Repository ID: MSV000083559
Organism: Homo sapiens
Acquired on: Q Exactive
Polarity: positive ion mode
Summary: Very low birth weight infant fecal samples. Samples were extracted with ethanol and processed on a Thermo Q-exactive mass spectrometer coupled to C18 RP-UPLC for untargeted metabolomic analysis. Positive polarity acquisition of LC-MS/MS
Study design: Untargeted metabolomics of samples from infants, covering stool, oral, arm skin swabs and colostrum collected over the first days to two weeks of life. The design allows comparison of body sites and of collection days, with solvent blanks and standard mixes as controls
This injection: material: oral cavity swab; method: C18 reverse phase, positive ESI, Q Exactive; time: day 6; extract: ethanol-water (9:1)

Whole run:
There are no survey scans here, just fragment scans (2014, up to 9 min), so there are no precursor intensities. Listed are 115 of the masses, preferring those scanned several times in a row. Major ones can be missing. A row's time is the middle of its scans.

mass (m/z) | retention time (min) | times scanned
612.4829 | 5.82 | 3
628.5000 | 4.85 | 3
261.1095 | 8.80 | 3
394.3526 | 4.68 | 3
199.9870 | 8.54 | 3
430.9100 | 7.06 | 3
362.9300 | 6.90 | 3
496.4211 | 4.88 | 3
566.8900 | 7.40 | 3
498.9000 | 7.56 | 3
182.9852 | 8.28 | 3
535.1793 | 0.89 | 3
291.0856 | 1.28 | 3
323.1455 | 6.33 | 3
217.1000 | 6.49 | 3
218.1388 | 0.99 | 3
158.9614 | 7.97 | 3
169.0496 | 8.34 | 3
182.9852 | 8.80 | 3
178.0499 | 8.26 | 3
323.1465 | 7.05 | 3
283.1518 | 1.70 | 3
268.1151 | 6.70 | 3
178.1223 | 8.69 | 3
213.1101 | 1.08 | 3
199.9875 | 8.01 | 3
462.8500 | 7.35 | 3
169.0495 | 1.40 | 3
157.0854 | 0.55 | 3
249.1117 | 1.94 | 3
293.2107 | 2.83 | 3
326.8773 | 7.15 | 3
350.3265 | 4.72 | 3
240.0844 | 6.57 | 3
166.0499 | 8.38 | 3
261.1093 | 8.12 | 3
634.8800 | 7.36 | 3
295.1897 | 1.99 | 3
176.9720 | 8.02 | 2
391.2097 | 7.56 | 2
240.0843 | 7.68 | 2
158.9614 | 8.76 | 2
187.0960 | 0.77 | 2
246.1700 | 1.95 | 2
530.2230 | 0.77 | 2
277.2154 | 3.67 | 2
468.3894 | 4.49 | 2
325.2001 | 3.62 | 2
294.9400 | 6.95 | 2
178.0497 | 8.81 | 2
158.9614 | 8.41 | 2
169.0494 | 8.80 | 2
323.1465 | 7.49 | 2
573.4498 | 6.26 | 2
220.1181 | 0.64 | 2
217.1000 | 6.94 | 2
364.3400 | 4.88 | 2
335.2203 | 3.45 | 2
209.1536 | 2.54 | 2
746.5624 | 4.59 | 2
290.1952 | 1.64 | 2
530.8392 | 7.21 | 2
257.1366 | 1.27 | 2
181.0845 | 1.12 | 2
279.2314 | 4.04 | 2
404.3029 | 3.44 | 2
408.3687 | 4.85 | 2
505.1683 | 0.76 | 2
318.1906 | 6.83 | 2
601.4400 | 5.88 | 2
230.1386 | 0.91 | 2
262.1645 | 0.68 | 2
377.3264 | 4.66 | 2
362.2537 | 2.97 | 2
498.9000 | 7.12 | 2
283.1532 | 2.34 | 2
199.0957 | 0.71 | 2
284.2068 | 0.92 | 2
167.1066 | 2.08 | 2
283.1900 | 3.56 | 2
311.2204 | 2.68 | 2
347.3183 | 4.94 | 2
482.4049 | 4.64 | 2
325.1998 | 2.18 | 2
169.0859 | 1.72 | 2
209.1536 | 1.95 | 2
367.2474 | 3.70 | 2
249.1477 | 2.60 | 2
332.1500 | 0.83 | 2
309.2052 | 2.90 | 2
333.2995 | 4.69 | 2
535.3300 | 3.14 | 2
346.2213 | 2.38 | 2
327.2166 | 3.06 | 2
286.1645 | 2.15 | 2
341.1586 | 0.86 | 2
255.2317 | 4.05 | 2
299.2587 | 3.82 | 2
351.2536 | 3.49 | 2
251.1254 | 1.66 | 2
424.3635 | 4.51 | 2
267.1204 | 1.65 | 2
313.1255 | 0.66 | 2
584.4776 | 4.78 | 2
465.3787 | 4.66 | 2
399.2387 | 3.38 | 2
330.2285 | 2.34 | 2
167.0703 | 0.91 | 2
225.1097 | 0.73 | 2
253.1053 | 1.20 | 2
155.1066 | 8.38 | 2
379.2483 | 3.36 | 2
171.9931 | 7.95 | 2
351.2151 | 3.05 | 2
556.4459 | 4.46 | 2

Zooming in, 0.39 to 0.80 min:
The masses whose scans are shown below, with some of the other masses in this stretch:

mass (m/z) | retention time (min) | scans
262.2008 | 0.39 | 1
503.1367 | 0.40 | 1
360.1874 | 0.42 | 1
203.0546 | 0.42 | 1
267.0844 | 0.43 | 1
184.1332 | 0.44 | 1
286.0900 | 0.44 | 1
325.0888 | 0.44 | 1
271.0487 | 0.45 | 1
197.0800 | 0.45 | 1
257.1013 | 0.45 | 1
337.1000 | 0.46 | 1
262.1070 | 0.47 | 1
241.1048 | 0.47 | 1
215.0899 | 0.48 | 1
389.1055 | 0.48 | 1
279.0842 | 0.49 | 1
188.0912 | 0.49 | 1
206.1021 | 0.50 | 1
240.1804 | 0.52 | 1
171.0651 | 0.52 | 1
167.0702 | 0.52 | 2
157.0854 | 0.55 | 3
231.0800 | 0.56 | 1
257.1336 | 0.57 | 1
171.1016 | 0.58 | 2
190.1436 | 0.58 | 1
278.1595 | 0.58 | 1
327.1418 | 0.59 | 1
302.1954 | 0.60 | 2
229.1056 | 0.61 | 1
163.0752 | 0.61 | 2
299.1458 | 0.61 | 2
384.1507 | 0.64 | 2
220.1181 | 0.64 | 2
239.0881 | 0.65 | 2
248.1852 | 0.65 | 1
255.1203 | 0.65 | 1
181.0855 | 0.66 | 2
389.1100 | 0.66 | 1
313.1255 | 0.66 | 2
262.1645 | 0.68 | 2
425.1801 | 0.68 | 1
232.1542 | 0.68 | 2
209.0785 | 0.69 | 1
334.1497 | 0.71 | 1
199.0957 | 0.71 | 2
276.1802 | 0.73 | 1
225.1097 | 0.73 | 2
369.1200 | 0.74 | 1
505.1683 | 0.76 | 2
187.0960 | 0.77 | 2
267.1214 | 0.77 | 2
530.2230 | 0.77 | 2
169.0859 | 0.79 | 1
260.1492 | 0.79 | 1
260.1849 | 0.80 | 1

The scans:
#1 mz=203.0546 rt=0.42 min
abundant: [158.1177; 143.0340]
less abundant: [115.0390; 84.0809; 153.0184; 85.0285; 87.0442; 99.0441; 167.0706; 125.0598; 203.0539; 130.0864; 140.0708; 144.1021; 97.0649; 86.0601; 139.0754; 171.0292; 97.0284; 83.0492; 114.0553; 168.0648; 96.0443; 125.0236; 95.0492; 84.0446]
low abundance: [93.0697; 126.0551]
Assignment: Mass differences fit C2H4O2 to 143.0340. Low-mass fragments fit 115.0390 C5H7O3+, 87.0442 C4H7O2+, 85.0285 C4H5O2+, 84.0446 C4H6NO+. No formula scored well. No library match.

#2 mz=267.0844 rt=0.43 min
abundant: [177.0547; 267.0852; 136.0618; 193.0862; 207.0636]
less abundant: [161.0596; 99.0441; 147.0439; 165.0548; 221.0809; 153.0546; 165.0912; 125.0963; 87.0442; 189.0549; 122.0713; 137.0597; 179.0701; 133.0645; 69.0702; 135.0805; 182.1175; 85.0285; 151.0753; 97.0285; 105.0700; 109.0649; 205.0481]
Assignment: Tentative composition C13H15O6+. A better scan would help confirm this. (p = 0.66).
Fragment ions:
267.0852 C13H15O6+ precursor
221.0809 C12H13O4+ (loss of CH2O2)
205.0481 C11H9O4+ (loss of C2H6O2)
193.0862 C11H13O3+ (loss of C2H2O3)
189.0549 C11H9O3+ (loss of C2H6O3)
179.0701 C10H11O3+ (loss of C3H4O3)
177.0547 C10H9O3+ (loss of C3H6O3)
165.0912 C10H13O2+
165.0548 C9H9O3+
161.0596 C10H9O2+
153.0546 C8H9O3+
151.0753 C9H11O2+
147.0439 C9H7O2+
137.0597 C8H9O2+
133.0645 C9H9O+
109.0649 C7H9O+
105.0700 C8H9+
99.0441 C5H7O2+
97.0285 C5H5O2+
87.0442 C4H7O2+
85.0285 C4H5O2+
69.0702 C5H9+

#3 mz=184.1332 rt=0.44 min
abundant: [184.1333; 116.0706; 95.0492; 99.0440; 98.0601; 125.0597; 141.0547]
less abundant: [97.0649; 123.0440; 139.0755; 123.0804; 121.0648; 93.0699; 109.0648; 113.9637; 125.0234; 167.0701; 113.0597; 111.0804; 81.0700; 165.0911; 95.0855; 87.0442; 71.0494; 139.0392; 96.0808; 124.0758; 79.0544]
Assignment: Likely formula C10H17NO2 ([M+H]+, ion C10H18NO2+). (p = 0.89).
Fragment ions:
184.1333 C10H18NO2+ precursor
139.0755 C8H11O2+ (loss of C2H7N)
125.0597 C7H9O2+ (loss of C3H9N)
124.0758 C7H10NO+ (loss of C3H8O)
121.0648 C8H9O+
116.0706 C5H10NO2+ (loss of C5H8)
113.0597 C6H9O2+ (loss of C4H9N)
111.0804 C7H11O+ (loss of C3H7NO)
109.0648 C7H9O+ (loss of C3H9NO)
99.0440 C5H7O2+ (loss of C5H11N)
98.0601 C5H8NO+ (loss of C5H10O)
97.0649 C6H9O+ (loss of C4H9NO)
96.0808 C6H10N+ (loss of C4H8O2)
95.0855 C7H11+ (loss of C3H7NO2)
95.0492 C6H7O+ (loss of C4H11NO)
93.0699 C7H9+ (loss of C3H9NO2)
87.0442 C4H7O2+ (loss of C6H11N)
81.0700 C6H9+
79.0544 C6H7+
71.0494 C4H7O+

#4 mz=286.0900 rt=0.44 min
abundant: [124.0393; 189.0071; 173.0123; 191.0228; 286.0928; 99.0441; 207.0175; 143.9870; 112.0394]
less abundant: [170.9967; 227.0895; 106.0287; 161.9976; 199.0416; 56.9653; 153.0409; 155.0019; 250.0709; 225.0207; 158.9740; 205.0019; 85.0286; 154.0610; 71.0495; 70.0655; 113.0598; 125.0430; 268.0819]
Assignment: Tentative composition C12H16NO7+. A better scan would help confirm this. (p = 0.76).
Fragment ions:
286.0928 C12H16NO7+ precursor
268.0819 C12H14NO6+ (loss of H2O)
250.0709 C12H12NO5+ (loss of 2 H2O)
207.0175 C9H5NO5+•
191.0228 C9H5NO4+•
153.0409 C7H7NO3+•
124.0393 C6H6NO2+
113.0598 C6H9O2+
112.0394 C5H6NO2+
106.0287 C6H4NO+
99.0441 C5H7O2+
85.0286 C4H5O2+
71.0495 C4H7O+
70.0655 C4H8N+
Structure candidates for C12H15NO7 [M+H]+, most likely first:
Buchananine, O=C(OCC1OC(O)C(O)C(O)C1O)c1cccnc1, p=0.18
O=CC(O)C(O)C(O)C(O)COC(=O)c1ccncc1, p=0.04
O=CC(O)C(O)C(O)C(O)COC(=O)c1cccnc1, p=0.04
something else, p=0.74

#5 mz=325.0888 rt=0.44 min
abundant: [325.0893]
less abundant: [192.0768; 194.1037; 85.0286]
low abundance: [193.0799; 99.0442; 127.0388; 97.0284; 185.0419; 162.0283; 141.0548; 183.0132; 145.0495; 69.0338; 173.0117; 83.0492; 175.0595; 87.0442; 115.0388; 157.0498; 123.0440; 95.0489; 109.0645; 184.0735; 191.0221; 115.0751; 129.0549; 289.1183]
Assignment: Tentative composition C13H18NaO8+. (p = 0.70).
Fragment ions:
325.0893 C13H18NaO8+ precursor
185.0419 C6H10NaO5+
183.0132 C4H7O8+
175.0595 C7H11O5+
145.0495 C6H9O4+
141.0548 C7H9O3+
127.0388 C6H7O3+
99.0442 C5H7O2+
97.0284 C5H5O2+
85.0286 C4H5O2+
83.0492 C5H7O+
69.0338 C4H5O+
Structure candidates for C13H18O8 [M+Na]+, most likely first:
Methoxybenzenediol + O-Hex, COc1cc(O)ccc1OC1OC(CO)C(O)C(O)C1O, p=0.06
Tachioside, COc1cc(OC2OC(CO)C(O)C(O)C2O)ccc1O, p=0.04
COc1cc(O)cc(OC2OC(CO)C(O)C(O)C2O)c1, p=0.03
something else, p=0.87

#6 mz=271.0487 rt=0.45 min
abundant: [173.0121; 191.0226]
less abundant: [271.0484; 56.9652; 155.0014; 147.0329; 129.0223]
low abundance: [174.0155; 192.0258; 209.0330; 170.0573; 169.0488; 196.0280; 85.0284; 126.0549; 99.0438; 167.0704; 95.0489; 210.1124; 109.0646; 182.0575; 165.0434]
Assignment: Reads as metal adduct ion. (p = 0.67)

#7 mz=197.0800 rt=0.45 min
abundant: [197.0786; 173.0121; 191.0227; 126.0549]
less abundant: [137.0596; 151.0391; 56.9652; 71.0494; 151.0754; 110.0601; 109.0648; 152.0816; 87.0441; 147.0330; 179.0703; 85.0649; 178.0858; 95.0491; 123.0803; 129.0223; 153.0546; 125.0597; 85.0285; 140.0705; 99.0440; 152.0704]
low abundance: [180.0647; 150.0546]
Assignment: Mass differences fit H2O to 179.0703, CH2O2 to 151.0754, C2H6O to 151.0391, C2H4O2 to 137.0596. Low-mass fragments fit 87.0441 C4H7O2+, 85.0285 C4H5O2+. No formula scored well. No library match.

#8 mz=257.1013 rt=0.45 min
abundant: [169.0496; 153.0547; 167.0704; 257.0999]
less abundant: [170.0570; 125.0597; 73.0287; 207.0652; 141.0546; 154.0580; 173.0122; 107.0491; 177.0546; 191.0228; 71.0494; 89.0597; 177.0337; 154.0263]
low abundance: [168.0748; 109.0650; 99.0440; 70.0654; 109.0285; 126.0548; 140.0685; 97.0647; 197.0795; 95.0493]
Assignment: Tentative composition C12H17O6+. (p = 0.56).
Fragment ions:
257.0999 C12H17O6+ precursor
207.0652 C11H11O4+
177.0546 C10H9O3+
170.0570 C8H10O4+•
169.0496 C8H9O4+ (loss of C4H8O2)
167.0704 C9H11O3+ (loss of C3H6O3)
153.0547 C8H9O3+
141.0546 C7H9O3+
125.0597 C7H9O2+
109.0650 C7H9O+
107.0491 C7H7O+
99.0440 C5H7O2+
89.0597 C4H9O2+
73.0287 C3H5O2+
71.0494 C4H7O+

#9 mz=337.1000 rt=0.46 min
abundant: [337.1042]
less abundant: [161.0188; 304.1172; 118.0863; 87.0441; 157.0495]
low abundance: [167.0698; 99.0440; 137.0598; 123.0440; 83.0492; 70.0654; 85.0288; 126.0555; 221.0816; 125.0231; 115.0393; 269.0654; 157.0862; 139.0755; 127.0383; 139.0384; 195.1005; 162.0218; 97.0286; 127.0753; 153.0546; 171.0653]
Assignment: Low-mass fragments fit 118.0863 C5H12NO2+, 115.0393 C5H7O3+, 87.0441 C4H7O2+, 85.0288 C4H5O2+, 70.0654 C4H8N+. No formula scored well. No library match.

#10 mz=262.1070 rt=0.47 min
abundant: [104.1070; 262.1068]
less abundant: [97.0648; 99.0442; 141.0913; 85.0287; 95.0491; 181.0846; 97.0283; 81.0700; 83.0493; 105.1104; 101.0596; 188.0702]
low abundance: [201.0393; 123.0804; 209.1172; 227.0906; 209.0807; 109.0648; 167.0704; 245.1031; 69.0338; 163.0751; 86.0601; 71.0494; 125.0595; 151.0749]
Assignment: Tentative composition C14H16NO4+.

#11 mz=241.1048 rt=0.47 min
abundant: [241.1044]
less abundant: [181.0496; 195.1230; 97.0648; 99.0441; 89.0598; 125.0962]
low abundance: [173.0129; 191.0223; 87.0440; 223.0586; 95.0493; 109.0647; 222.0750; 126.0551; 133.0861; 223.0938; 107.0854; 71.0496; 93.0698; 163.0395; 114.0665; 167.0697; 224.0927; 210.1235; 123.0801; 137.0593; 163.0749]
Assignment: Tentative composition C10H18NaO5+. Another ion of the same compound would help confirm this. (p = 0.59).
Fragment ions:
241.1044 C10H18NaO5+ precursor
223.0938 C10H16NaO4+ (loss of H2O)
167.0697 C9H11O3+
163.0749 C10H11O2+
137.0593 C8H9O2+
109.0647 C7H9O+
107.0854 C8H11+
99.0441 C5H7O2+
97.0648 C6H9O+
95.0493 C6H7O+
93.0698 C7H9+
89.0598 C4H9O2+
87.0440 C4H7O2+
71.0496 C4H7O+

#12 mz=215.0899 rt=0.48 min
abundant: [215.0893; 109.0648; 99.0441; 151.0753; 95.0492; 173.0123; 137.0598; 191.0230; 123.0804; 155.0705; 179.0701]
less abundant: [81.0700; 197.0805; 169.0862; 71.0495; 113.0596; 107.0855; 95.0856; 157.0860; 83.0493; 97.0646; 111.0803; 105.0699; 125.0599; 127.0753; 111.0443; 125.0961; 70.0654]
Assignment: Mass differences fit H2O to 197.0805, 2 H2O to 179.0701. Low-mass fragments fit 107.0855 C8H11+, 105.0699 C8H9+, 95.0856 C7H11+, 81.0700 C6H9+, 70.0654 C4H8N+. Possible markers: 70.0654 (proline immonium). No formula scored well. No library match.

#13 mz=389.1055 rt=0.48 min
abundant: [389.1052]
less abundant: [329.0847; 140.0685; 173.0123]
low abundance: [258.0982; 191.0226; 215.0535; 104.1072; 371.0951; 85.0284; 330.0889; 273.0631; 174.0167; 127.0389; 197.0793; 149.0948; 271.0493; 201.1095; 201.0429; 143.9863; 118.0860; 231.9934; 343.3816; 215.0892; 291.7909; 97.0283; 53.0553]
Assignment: Ion formula C14H22NaO11+; adduct and structure open. Another ion of the same compound would help confirm this.

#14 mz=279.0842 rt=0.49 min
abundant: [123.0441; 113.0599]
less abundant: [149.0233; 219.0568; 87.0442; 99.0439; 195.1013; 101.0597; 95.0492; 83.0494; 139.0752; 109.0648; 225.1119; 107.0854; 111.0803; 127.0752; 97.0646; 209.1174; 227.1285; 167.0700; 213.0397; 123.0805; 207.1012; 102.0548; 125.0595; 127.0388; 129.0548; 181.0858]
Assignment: Low-mass fragments fit 107.0854 C8H11+, 102.0548 C4H8NO2+, 87.0442 C4H7O2+. No formula scored well. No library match.

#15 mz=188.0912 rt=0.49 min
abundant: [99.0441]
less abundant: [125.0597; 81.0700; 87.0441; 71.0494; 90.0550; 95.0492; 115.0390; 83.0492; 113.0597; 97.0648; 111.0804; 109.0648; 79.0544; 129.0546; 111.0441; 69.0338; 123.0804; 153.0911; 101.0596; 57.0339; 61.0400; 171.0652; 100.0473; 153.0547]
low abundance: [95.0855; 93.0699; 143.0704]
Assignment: Tentatively 2-(4-oxopentanoylamino)propanoic acid, CC(=O)CCC(=O)NC(C)C(=O)O (C8H13NO4, [M+H]+). (p = 0.59).
Fragment ions:
171.0652 C8H11O4+ (loss of NH3)
153.0547 C8H9O3+ (loss of H2O + NH3)
143.0704 C7H11O3+ (loss of CH3NO)
129.0546 C6H9O3+ (loss of C2H5NO)
125.0597 C7H9O2+ (loss of CH5NO2)
115.0390 C5H7O3+ (loss of C3H7NO)
113.0597 C6H9O2+ (loss of C2H5NO2)
111.0804 C7H11O+ (loss of CH3NO3)
111.0441 C6H7O2+ (loss of C2H7NO2)
109.0648 C7H9O+ (loss of CH5NO3)
101.0596 C5H9O2+ (loss of C3H5NO2)
99.0441 C5H7O2+ (loss of C3H7NO2)
97.0648 C6H9O+ (loss of C2H5NO3)
95.0855 C7H11+ (loss of CH3NO4)
95.0492 C6H7O+ (loss of C2H7NO3)
93.0699 C7H9+ (loss of CH5NO4)
90.0550 C3H8NO2+ (loss of C5H6O2)
87.0441 C4H7O2+
83.0492 C5H7O+
81.0700 C6H9+
79.0544 C6H7+
71.0494 C4H7O+
69.0338 C4H5O+
57.0339 C3H5O+
Structure candidates for C8H13NO4 [M+H]+, most likely first:
2-(4-oxopentanoylamino)propanoic acid, CC(=O)CCC(=O)NC(C)C(=O)O, p=0.59
something else, p=0.41

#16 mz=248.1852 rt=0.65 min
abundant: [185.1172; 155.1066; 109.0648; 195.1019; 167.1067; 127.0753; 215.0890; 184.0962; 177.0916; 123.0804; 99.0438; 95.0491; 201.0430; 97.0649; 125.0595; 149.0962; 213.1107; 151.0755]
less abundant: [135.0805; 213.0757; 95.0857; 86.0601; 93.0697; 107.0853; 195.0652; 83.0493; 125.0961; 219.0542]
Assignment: Tentative composition C12H26NO4+. (p = 0.62).
Fragment ions:
185.1172 C10H17O3+
167.1067 C10H15O2+
155.1066 C9H15O2+
127.0753 C7H11O2+
125.0595 C7H9O2+
109.0648 C7H9O+
107.0853 C8H11+
99.0438 C5H7O2+
97.0649 C6H9O+
95.0857 C7H11+
95.0491 C6H7O+
93.0697 C7H9+
83.0493 C5H7O+

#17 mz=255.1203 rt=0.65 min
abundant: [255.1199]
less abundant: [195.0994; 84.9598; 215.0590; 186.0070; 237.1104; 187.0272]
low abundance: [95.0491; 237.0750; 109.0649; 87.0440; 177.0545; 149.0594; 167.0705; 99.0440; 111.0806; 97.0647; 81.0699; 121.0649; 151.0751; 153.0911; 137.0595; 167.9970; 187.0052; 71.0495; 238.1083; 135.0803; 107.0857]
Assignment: Mass differences fit H2O to 237.1104, C2H4O2 to 195.0994. Low-mass fragments fit 87.0440 C4H7O2+, 81.0699 C6H9+. No formula scored well. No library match.

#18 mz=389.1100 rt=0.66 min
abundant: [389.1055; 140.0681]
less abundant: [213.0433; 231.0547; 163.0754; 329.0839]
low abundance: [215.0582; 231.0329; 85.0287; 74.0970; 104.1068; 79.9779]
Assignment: Low-mass fragments fit 104.1068 C5H14NO+, 85.0287 C4H5O2+, 74.0970 C4H12N+. No formula scored well. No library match.

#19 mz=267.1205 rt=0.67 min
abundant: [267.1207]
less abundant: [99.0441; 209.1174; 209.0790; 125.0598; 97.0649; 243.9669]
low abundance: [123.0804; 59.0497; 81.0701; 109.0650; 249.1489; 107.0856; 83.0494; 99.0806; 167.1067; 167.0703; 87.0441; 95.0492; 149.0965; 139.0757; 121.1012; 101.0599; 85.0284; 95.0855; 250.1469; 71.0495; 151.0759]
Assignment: Tentative composition C14H19O5+. A better scan would help confirm this. (p = 0.75).
Fragment ions:
267.1207 C14H19O5+ precursor
209.1174 C12H17O3+ (loss of C2H2O2)
167.1067 C10H15O2+
167.0703 C9H11O3+
151.0759 C9H11O2+
139.0757 C8H11O2+
125.0598 C7H9O2+
109.0650 C7H9O+
107.0856 C8H11+
101.0599 C5H9O2+
99.0806 C6H11O+
99.0441 C5H7O2+
97.0649 C6H9O+
95.0855 C7H11+
95.0492 C6H7O+
87.0441 C4H7O2+
85.0284 C4H5O2+
83.0494 C5H7O+
81.0701 C6H9+
71.0495 C4H7O+
59.0497 C3H7O+

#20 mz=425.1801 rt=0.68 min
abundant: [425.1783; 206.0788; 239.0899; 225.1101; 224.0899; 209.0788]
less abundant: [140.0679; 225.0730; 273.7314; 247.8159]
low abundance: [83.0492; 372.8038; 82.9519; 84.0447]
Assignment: Tentative composition C19H30NaO9+. Another ion of the same compound would help confirm this. (p = 0.61).
Fragment ions:
425.1783 C19H30NaO9+ precursor
225.1101 C10H18NaO4+
225.0730 C9H14NaO5+
209.0788 C9H14NaO4+
83.0492 C5H7O+

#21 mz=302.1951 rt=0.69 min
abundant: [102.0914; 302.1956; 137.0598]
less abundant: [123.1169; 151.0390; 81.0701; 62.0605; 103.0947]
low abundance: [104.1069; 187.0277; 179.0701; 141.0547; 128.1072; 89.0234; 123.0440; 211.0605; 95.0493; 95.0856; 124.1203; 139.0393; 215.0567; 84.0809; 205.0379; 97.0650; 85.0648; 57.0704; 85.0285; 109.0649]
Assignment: Tentatively CC1(C)CC(OC(=O)CCC(=O)O)CC(C)(C)N1CCO (C15H27NO5, [M+H]+). (p = 0.61).
Fragment ions:
302.1956 C15H28NO5+ precursor
151.0390 C8H7O3+
137.0598 C8H9O2+
123.1169 C9H15+
104.1069 C5H14NO+
102.0914 C5H12NO+
81.0701 C6H9+
62.0605 C2H8NO+
Structure candidates for C15H27NO5 [M+H]+, most likely first:
CC1(C)CC(OC(=O)CCC(=O)O)CC(C)(C)N1CCO, p=0.61
CC1(C)CC(O)CC(C)(C)N1CCOC(=O)CCC(=O)O, p=0.05
CCON1C(C)(C)CC(OC(=O)CCC(=O)O)CC1(C)C, p=0.04
CC(O)N1C(C)(C)CC(OC(=O)CCC(=O)O)CC1(C)C, p=0.03
something else, p=0.27

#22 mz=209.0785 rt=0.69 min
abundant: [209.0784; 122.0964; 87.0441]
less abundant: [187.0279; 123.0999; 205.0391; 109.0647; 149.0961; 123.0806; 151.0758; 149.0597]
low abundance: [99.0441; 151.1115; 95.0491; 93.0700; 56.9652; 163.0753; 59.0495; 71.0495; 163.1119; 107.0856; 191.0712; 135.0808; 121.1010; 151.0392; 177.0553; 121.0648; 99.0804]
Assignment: Ion formula C9H14NaO4+; adduct and structure open. Another ion of the same compound would help confirm this.

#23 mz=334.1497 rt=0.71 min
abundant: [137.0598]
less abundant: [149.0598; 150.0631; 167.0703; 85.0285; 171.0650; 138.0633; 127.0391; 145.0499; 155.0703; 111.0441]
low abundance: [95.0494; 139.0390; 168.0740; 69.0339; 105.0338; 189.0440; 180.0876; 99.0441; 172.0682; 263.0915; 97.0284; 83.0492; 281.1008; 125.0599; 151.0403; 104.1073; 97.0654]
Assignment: [M+NH4]+ of C14H20O8; probably 2-Hydroxy-4-(2-hydroxyethyl)phenyl-beta-D-glucopyranoside, OCCc1ccc(OC2OC(CO)C(O)C(O)C2O)c(O)c1 or a near isomer. (p = 0.77). Class: Organooxygen compounds.
Fragment ions:
171.0650 C8H11O4+
167.0703 C9H11O3+
155.0703 C8H11O3+
149.0598 C9H9O2+
145.0499 C6H9O4+
137.0598 C8H9O2+
127.0391 C6H7O3+
111.0441 C6H7O2+
95.0494 C6H7O+
85.0285 C4H5O2+

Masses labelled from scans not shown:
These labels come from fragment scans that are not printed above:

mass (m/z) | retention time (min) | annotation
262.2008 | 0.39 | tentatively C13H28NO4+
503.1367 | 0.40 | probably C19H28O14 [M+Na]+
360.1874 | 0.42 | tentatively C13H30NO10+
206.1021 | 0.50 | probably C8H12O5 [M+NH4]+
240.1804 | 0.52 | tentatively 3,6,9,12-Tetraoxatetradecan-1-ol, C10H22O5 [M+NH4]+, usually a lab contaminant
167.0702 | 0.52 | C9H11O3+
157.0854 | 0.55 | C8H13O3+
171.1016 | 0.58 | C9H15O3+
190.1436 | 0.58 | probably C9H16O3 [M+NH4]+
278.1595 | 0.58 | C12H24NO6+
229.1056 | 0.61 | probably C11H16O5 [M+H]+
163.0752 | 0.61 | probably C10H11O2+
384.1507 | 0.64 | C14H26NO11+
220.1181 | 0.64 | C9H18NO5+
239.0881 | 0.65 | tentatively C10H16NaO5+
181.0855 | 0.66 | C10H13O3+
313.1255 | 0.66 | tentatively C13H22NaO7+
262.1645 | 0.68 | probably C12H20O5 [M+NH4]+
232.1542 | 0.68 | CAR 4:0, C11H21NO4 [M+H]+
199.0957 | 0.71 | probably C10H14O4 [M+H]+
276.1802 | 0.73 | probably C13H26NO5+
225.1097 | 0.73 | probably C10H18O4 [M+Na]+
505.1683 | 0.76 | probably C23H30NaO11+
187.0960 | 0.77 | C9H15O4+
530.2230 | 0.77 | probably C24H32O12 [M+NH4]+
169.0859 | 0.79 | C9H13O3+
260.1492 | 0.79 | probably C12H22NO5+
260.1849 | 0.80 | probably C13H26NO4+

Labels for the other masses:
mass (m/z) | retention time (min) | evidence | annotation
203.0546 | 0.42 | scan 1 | unlabelled
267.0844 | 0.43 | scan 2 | tentatively C13H15O6+
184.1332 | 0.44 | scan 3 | probably C10H17NO2 [M+H]+
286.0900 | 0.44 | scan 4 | tentatively C12H16NO7+
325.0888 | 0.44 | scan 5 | tentatively C13H18NaO8+
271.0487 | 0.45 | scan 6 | probably a metal adduct ion
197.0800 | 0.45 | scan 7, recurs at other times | unlabelled (perhaps background, or a peak's tail)
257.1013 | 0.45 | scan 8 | tentatively C12H17O6+
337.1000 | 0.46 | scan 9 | unlabelled
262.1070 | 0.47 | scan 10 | tentatively C14H16NO4+
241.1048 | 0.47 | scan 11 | tentatively C10H18NaO5+
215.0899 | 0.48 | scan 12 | unlabelled
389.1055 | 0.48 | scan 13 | probably C14H22NaO11+
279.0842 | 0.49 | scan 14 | unlabelled
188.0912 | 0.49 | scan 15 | tentatively 2-(4-oxopentanoylamino)propanoic acid, C8H13NO4 [M+H]+
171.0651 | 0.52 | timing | probably [M+H-NH3]+ of the molecule that gives 188.0912 (tentatively 2-(4-oxopentanoylamino)propanoic acid)
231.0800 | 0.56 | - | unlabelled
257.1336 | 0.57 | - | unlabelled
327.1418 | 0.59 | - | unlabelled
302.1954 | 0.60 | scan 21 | tentatively CC1(C)CC(OC(=O)CCC(=O)O)CC(C)(C)N1CCO, C15H27NO5 [M+H]+, usually a lab contaminant
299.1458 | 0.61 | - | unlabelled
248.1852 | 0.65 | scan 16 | tentatively C12H26NO4+
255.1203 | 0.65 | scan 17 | unlabelled
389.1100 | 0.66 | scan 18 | unlabelled
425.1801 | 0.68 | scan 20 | tentatively C19H30NaO9+
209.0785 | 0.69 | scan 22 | probably C9H14NaO4+
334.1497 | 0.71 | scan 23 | likely 2-Hydroxy-4-(2-hydroxyethyl)phenyl-beta-D-glucopyranoside or an isomer, C14H20O8 [M+NH4]+
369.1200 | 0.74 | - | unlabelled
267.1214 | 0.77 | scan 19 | tentatively C14H19O5+

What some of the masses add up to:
- At 0.49 min, 2 masses probably come from one molecule, tentatively 2-(4-oxopentanoylamino)propanoic acid (C8H13NO4): 188.0912 [M+H]+ and 171.0651 [M+H-NH3]+.